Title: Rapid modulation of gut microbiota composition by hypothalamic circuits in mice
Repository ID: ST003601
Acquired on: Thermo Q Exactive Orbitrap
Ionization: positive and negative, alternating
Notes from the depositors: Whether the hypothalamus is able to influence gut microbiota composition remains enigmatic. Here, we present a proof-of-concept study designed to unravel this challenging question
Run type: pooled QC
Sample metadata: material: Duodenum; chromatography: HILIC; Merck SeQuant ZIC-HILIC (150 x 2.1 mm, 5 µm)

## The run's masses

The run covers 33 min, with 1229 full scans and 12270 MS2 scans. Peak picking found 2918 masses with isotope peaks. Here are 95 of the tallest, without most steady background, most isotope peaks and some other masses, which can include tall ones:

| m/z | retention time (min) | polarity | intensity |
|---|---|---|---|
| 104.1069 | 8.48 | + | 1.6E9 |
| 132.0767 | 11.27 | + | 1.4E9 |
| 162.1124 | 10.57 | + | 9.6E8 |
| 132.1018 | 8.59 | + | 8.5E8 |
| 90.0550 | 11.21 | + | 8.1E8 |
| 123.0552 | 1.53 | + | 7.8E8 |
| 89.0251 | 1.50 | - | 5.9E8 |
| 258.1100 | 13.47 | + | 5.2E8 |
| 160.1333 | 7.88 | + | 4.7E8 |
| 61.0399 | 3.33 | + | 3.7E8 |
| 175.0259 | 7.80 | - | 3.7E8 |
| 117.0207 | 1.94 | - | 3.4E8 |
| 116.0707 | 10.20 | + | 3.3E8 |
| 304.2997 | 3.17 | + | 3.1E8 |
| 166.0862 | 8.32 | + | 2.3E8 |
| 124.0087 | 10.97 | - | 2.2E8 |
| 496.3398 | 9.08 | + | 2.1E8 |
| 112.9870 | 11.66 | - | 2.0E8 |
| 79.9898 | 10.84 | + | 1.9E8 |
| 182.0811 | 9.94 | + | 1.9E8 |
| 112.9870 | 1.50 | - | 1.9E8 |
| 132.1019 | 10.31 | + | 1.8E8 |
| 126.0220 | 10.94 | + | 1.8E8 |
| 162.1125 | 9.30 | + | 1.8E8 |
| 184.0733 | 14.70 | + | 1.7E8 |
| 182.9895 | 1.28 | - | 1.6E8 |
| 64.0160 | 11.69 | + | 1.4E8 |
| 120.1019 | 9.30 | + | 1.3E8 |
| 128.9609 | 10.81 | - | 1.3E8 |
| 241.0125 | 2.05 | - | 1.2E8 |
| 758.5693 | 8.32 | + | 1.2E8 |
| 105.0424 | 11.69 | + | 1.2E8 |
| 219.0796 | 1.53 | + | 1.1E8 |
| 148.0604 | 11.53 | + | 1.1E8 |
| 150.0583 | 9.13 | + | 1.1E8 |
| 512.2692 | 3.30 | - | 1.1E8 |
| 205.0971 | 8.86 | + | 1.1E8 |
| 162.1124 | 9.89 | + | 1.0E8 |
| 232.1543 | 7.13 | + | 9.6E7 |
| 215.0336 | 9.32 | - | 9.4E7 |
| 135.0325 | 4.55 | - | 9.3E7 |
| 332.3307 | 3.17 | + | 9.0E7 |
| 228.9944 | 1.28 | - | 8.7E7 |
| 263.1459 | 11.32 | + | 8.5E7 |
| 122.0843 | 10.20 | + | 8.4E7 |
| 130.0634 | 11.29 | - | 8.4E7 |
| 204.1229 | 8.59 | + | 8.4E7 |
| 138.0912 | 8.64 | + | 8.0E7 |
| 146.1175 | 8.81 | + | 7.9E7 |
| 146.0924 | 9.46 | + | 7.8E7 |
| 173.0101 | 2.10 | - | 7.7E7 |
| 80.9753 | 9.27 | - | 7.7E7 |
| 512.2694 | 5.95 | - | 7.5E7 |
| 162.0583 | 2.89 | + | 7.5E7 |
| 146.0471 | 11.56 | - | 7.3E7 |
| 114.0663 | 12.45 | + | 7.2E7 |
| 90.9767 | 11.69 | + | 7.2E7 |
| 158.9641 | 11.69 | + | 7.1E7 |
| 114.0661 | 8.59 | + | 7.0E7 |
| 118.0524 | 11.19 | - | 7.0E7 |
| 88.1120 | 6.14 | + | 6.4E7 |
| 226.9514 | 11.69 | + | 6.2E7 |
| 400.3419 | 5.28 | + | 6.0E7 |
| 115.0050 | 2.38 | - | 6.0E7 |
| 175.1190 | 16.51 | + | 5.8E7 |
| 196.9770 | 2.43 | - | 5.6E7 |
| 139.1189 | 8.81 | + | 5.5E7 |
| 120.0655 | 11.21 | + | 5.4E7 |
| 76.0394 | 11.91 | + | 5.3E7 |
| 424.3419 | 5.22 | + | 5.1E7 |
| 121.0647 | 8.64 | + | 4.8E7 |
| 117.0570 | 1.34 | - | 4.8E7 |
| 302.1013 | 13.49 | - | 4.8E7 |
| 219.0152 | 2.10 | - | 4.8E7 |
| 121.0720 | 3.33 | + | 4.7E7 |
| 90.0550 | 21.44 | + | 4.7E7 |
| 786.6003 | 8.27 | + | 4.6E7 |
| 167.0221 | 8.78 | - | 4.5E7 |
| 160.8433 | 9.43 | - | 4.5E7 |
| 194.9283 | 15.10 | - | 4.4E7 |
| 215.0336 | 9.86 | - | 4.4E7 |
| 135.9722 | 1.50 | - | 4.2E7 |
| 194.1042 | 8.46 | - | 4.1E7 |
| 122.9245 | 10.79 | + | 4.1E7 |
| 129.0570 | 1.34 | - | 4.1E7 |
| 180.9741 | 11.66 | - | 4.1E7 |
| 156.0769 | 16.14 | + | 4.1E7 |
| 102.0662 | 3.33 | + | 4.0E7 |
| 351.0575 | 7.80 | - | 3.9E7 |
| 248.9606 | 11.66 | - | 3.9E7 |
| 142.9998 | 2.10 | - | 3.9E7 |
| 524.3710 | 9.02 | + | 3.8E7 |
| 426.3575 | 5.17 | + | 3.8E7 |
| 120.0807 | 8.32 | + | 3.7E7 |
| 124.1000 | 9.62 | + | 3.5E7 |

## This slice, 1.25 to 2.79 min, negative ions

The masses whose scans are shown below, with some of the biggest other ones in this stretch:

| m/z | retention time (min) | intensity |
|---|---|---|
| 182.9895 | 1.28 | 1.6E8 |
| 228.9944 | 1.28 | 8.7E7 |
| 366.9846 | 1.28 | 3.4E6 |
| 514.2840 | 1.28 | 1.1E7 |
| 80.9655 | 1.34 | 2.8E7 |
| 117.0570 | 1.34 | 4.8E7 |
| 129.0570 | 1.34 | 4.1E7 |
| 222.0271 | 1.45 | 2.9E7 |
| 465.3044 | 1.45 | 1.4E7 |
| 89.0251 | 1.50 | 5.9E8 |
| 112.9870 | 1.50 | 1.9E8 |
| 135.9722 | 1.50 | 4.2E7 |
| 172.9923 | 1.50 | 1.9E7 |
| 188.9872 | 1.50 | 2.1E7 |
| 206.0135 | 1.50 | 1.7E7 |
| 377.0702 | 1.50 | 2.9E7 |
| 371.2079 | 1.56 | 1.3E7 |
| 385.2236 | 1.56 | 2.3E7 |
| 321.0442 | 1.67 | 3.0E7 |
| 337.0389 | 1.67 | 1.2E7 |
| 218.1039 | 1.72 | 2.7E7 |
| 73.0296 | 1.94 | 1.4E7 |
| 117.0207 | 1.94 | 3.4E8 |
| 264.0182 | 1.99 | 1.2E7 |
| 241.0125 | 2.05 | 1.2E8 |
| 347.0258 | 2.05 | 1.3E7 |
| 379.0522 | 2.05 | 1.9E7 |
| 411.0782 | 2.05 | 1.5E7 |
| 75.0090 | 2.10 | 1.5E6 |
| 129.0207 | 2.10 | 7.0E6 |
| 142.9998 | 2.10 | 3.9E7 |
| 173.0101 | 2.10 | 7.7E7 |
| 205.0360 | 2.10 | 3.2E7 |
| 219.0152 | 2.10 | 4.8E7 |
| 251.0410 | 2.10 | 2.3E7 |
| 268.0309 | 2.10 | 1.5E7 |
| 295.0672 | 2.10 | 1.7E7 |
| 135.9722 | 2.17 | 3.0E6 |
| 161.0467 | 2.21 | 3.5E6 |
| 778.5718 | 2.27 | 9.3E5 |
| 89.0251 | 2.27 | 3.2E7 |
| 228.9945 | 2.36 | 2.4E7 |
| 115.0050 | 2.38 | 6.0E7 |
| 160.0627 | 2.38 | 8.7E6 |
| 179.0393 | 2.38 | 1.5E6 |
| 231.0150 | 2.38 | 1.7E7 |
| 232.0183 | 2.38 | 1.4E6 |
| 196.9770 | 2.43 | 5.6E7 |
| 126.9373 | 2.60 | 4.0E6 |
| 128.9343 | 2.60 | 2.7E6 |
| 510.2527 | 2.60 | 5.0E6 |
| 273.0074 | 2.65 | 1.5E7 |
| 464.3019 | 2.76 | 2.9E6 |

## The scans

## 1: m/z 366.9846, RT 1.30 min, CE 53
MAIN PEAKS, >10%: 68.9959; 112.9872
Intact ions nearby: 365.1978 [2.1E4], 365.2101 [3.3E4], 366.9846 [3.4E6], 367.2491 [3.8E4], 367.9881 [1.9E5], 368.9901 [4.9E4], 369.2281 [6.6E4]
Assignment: Formula candidates: C13H7ClF3O7- 0.15.

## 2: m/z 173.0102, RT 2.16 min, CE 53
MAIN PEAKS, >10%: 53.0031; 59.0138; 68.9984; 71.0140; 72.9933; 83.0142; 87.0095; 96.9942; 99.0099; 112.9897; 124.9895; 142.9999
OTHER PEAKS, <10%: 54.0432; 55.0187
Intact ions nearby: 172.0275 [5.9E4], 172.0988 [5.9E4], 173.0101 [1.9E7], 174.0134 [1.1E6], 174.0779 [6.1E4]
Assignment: Precursor loses CH2O to 142.9999, C2H4O2 to 112.9897, C2H2O3 to 99.0099, C3H2O3 to 87.0095. Fragments with one fitting formula: 83.0142 C4H3O2-, 72.9933 C2HO3-, 71.0140 C3H3O2-, 59.0138 C2H3O2-, 55.0187 C3H3O-.

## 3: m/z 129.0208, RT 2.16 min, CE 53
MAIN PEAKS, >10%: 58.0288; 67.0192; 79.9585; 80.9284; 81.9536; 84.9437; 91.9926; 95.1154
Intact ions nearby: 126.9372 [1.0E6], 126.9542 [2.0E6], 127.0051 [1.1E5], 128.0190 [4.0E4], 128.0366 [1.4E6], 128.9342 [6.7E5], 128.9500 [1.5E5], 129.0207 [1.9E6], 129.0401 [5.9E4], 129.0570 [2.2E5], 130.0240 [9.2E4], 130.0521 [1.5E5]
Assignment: Reads as inorganic or metal-containing ion.

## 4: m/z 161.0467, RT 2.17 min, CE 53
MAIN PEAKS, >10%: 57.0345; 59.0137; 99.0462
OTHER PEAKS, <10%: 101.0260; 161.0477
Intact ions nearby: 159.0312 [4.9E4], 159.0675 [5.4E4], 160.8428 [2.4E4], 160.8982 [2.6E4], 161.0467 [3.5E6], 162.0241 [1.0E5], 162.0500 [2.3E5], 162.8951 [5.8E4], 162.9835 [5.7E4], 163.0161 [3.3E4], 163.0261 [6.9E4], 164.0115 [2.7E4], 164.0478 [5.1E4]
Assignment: Fragments with one fitting formula: 59.0137 C2H3O2-, 57.0345 C3H5O-.

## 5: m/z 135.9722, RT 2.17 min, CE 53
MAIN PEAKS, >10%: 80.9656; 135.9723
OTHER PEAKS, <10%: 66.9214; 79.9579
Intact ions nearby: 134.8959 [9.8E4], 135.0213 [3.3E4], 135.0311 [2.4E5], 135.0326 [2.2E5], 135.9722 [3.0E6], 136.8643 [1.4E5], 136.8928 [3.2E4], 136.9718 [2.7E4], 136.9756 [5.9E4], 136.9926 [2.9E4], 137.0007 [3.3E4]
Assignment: Reads as inorganic or metal-containing ion. A better scan would help confirm this.

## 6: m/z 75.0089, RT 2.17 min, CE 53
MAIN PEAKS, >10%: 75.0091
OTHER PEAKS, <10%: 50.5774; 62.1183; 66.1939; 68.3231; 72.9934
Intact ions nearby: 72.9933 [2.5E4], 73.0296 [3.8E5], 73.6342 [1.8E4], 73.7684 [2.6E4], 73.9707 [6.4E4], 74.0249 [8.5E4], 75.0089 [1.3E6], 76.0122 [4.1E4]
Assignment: Ion formula C2H3O3-; adduct and structure open. A better scan would help confirm this.

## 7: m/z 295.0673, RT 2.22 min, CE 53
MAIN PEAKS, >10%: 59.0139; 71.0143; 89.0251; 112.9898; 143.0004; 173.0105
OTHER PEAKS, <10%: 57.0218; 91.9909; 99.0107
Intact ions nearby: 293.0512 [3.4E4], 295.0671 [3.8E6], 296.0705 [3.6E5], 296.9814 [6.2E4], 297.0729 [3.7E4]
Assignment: C10H15O10-; most likely C10H16O10 as [M-H]-. No structure assigned.
Annotated peaks:
59.0139 C2H3O2-
71.0143 C3H3O2-
89.0251 C3H5O3-

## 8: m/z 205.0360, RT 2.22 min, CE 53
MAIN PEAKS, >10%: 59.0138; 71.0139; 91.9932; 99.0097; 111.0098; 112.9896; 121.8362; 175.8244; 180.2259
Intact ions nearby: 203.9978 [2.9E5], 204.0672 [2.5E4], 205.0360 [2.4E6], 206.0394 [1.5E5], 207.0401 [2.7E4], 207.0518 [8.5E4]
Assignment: Tentative composition C7H9O7-. A better scan would help confirm this. Some main peaks are unassigned, so the spectrum may be mixed.

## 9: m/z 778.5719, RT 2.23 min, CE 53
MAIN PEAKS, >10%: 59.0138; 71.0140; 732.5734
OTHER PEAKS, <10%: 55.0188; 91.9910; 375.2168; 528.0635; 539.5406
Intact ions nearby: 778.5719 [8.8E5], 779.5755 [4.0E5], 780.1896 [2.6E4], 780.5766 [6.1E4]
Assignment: Likely the lipid HexCer 34:0;O4 (C40H79NO10, [M+HCOO]-).
Annotated peaks:
55.0188 C3H3O-
59.0138 C2H3O2-
71.0140 C3H3O2-
539.5406 C35H71O3-

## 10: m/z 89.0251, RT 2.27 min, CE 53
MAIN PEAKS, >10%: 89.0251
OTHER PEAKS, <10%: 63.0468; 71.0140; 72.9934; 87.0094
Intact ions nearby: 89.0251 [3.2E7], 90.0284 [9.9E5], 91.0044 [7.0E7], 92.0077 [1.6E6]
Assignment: C3H5O3-; most likely C3H6O3 as [M-H]-. No structure assigned.
Annotated peaks:
71.0140 C3H3O2-
72.9934 C2HO3-
89.0251 C3H5O3- precursor
Ranked candidates for C3H6O3 [M-H]-:
Lactic acid, CC(O)C(=O)O 24%
1,1-dihydroxypropan-2-one, CC(=O)C(O)O 8%
Dihydroxyacetone, O=C(CO)CO 6%
prop-2-ene-1,1,2-triol, C=C(O)C(O)O 5%
3,3-dihydroxypropanal, O=CCC(O)O 4%
other 53%

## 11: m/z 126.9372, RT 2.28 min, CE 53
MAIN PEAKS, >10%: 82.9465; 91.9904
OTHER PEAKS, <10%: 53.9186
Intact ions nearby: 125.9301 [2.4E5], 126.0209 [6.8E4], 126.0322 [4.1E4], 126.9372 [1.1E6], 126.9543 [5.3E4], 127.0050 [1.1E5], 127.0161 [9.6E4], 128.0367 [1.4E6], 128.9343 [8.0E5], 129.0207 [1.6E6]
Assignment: Reads as inorganic or metal-containing ion. A better scan would help confirm this.

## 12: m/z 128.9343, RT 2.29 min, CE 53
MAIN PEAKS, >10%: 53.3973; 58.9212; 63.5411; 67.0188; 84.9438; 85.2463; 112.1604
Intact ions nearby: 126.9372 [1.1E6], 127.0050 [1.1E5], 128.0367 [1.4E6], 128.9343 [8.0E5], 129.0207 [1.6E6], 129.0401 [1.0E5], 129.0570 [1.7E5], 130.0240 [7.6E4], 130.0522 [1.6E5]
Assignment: Reads as inorganic or metal-containing ion. A better scan would help confirm this. The spectrum may be mixed.

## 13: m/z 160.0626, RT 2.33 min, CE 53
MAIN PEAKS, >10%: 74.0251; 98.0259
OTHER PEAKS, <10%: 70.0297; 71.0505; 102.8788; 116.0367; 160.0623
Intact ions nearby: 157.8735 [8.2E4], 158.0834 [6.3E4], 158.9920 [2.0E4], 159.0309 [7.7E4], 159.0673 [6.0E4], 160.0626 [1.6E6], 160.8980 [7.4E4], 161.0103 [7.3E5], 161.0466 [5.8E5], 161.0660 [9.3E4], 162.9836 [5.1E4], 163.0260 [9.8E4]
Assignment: Fragments with one fitting formula: 74.0251 C2H4NO2-, 71.0505 C4H7O-, 70.0297 C3H4NO-.

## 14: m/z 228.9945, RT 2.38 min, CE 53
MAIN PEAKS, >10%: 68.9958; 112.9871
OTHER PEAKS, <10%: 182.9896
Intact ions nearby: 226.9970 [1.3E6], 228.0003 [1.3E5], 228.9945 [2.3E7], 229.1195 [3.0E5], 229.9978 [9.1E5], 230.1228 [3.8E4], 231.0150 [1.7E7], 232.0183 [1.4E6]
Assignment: Tentative composition C4H3F6O4-.
Annotated peaks:
68.9958 CF3-
182.9896 C3HF6O2-

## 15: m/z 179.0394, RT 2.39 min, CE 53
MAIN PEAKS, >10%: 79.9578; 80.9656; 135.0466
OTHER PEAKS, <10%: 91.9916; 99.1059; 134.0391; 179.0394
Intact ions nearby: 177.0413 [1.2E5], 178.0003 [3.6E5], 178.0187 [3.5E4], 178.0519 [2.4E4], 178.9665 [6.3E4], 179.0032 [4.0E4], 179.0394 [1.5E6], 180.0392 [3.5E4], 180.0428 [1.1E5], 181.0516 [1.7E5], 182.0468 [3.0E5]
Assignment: Reads as inorganic or metal-containing ion.

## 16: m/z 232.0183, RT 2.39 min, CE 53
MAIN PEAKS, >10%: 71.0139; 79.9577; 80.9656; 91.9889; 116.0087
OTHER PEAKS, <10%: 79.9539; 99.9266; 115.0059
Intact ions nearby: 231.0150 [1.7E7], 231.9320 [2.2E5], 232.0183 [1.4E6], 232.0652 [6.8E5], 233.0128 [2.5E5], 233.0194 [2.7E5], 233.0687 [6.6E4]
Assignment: Reads as inorganic or metal-containing ion.

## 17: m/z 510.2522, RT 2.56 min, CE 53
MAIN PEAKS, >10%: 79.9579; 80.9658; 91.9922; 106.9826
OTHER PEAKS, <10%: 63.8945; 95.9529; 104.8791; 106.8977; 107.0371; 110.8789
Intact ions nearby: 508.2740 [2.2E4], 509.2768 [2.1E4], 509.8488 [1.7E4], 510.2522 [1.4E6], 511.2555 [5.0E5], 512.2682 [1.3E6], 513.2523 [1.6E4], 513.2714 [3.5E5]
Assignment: Tentative composition C26H40NO7S-. Class: Steroids and steroid derivatives.
Annotated peaks:
80.9658 HO3S-

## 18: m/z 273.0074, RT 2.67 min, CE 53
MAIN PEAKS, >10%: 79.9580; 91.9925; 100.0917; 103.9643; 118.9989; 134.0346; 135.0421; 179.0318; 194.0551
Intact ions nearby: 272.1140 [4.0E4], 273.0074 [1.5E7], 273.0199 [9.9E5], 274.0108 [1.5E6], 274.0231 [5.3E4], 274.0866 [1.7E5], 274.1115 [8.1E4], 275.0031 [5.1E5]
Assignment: C10H9O7S-; most likely C10H10O7S as [M-H]-. No structure assigned. Some main peaks are unassigned, so the spectrum may be mixed.

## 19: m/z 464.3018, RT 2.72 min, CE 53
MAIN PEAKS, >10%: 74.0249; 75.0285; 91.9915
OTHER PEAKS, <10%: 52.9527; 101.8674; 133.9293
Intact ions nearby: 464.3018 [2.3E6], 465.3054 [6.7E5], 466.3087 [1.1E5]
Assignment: C26H42NO6-; most likely C26H43NO6 as [M-H]-. No structure assigned. Class: Steroids and steroid derivatives. A better scan would help confirm this.
Annotated peaks:
74.0249 C2H4NO2-
Ranked candidates for C26H43NO6 [M-H]-:
glycohyocholic acid, CC(CCC(=O)NCC(=O)O)C1CCC2C3C(O)C(O)C4CC(O)CCC4(C)C3CCC12C 11%
glycocholic acid, CC(CCC(=O)NCC(=O)O)C1CCC2C3C(O)CC4CC(O)CCC4(C)C3CC(O)C12C 6%
CC(CCC(=O)NCC(=O)O)C1CCC2C3CC(O)C4CC(O)CCC4(C)C3CC(O)C12C 5%
CC(CCC(=O)NCC(=O)O)C1CCC2C3(O)CCC4CC(O)CCC4(C)C3CC(O)C12C 5%
other 73%

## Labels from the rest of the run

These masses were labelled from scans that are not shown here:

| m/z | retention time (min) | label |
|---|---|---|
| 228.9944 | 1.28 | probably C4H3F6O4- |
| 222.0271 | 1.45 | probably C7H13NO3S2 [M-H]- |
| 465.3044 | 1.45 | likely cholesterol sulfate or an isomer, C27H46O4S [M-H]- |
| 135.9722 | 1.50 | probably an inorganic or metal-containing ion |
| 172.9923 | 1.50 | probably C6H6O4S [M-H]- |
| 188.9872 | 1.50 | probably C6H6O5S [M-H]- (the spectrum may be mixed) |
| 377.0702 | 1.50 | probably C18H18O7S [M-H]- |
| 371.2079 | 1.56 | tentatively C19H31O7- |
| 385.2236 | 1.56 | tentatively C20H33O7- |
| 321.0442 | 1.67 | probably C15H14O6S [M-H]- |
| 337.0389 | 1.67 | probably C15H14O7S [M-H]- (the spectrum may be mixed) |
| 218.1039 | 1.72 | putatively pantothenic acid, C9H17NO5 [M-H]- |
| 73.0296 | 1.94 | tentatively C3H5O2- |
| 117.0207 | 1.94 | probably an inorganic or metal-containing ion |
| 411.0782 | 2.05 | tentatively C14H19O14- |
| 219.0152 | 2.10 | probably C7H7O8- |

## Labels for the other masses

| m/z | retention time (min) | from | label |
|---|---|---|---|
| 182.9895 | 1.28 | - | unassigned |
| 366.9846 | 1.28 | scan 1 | unassigned |
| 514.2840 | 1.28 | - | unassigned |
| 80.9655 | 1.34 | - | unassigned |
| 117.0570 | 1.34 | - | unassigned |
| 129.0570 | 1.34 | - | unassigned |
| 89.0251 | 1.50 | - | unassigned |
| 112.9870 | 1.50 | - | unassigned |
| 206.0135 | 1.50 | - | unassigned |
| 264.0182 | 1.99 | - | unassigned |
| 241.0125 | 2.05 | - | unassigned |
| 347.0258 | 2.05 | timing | probably [2M-H]- of the molecule that gives 219.0152 (C6H6O6) |
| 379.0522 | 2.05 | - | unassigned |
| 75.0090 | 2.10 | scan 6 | probably C2H3O3- |
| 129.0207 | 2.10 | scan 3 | probably an inorganic or metal-containing ion |
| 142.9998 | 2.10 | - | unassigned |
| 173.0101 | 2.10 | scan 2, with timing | probably [M-H]- of the molecule that gives 219.0152 (C6H6O6) |
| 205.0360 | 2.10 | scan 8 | tentatively C7H9O7- (the spectrum may be mixed), which with 251.0410 and 268.0309 fits [M-H]- of C7H10O7 |
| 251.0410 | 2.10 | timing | probably [M+HCOO]- of the molecule that gives 205.0360 (tentatively C7H10O7) |
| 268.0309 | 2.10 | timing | probably [M+NO3]- of the molecule that gives 205.0360 (tentatively C7H10O7) |
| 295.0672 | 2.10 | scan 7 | probably C10H16O10 [M-H]- |
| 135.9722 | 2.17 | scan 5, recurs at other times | probably an inorganic or metal-containing ion (perhaps background, or a peak's tail) |
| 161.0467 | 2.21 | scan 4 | unassigned |
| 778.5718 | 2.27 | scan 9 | likely HexCer 34:0;O4, C40H79NO10 [M+HCOO]- |
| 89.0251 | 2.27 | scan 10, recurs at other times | probably C3H6O3 [M-H]- (perhaps background, or a peak's tail) |
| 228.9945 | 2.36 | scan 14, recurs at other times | tentatively C4H3F6O4- (perhaps background, or a peak's tail) |
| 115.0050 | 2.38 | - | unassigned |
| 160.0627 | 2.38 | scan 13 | unassigned |
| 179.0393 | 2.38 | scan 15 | probably an inorganic or metal-containing ion |
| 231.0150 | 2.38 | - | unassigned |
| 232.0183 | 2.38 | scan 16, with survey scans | probably an isotope peak of 231.0150 |
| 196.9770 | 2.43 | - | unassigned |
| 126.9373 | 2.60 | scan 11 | probably an inorganic or metal-containing ion |
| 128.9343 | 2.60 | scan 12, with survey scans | probably an isotope peak of 126.9373 |
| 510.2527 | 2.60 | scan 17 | tentatively C26H40NO7S- |
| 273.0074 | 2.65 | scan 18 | probably C10H10O7S [M-H]- (the spectrum may be mixed) |
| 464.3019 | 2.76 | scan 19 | probably C26H43NO6 [M-H]- |

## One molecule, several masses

- At 2.10 min, 3 masses probably come from one molecule, C7H10O7: 205.0360 [M-H]-, 251.0410 [M+HCOO]- and 268.0309 [M+NO3]-.
- At 2.10 min, 3 masses probably come from one molecule, C6H6O6: 219.0152 [M+HCOO]-, 173.0101 [M-H]- and 347.0258 [2M-H]-.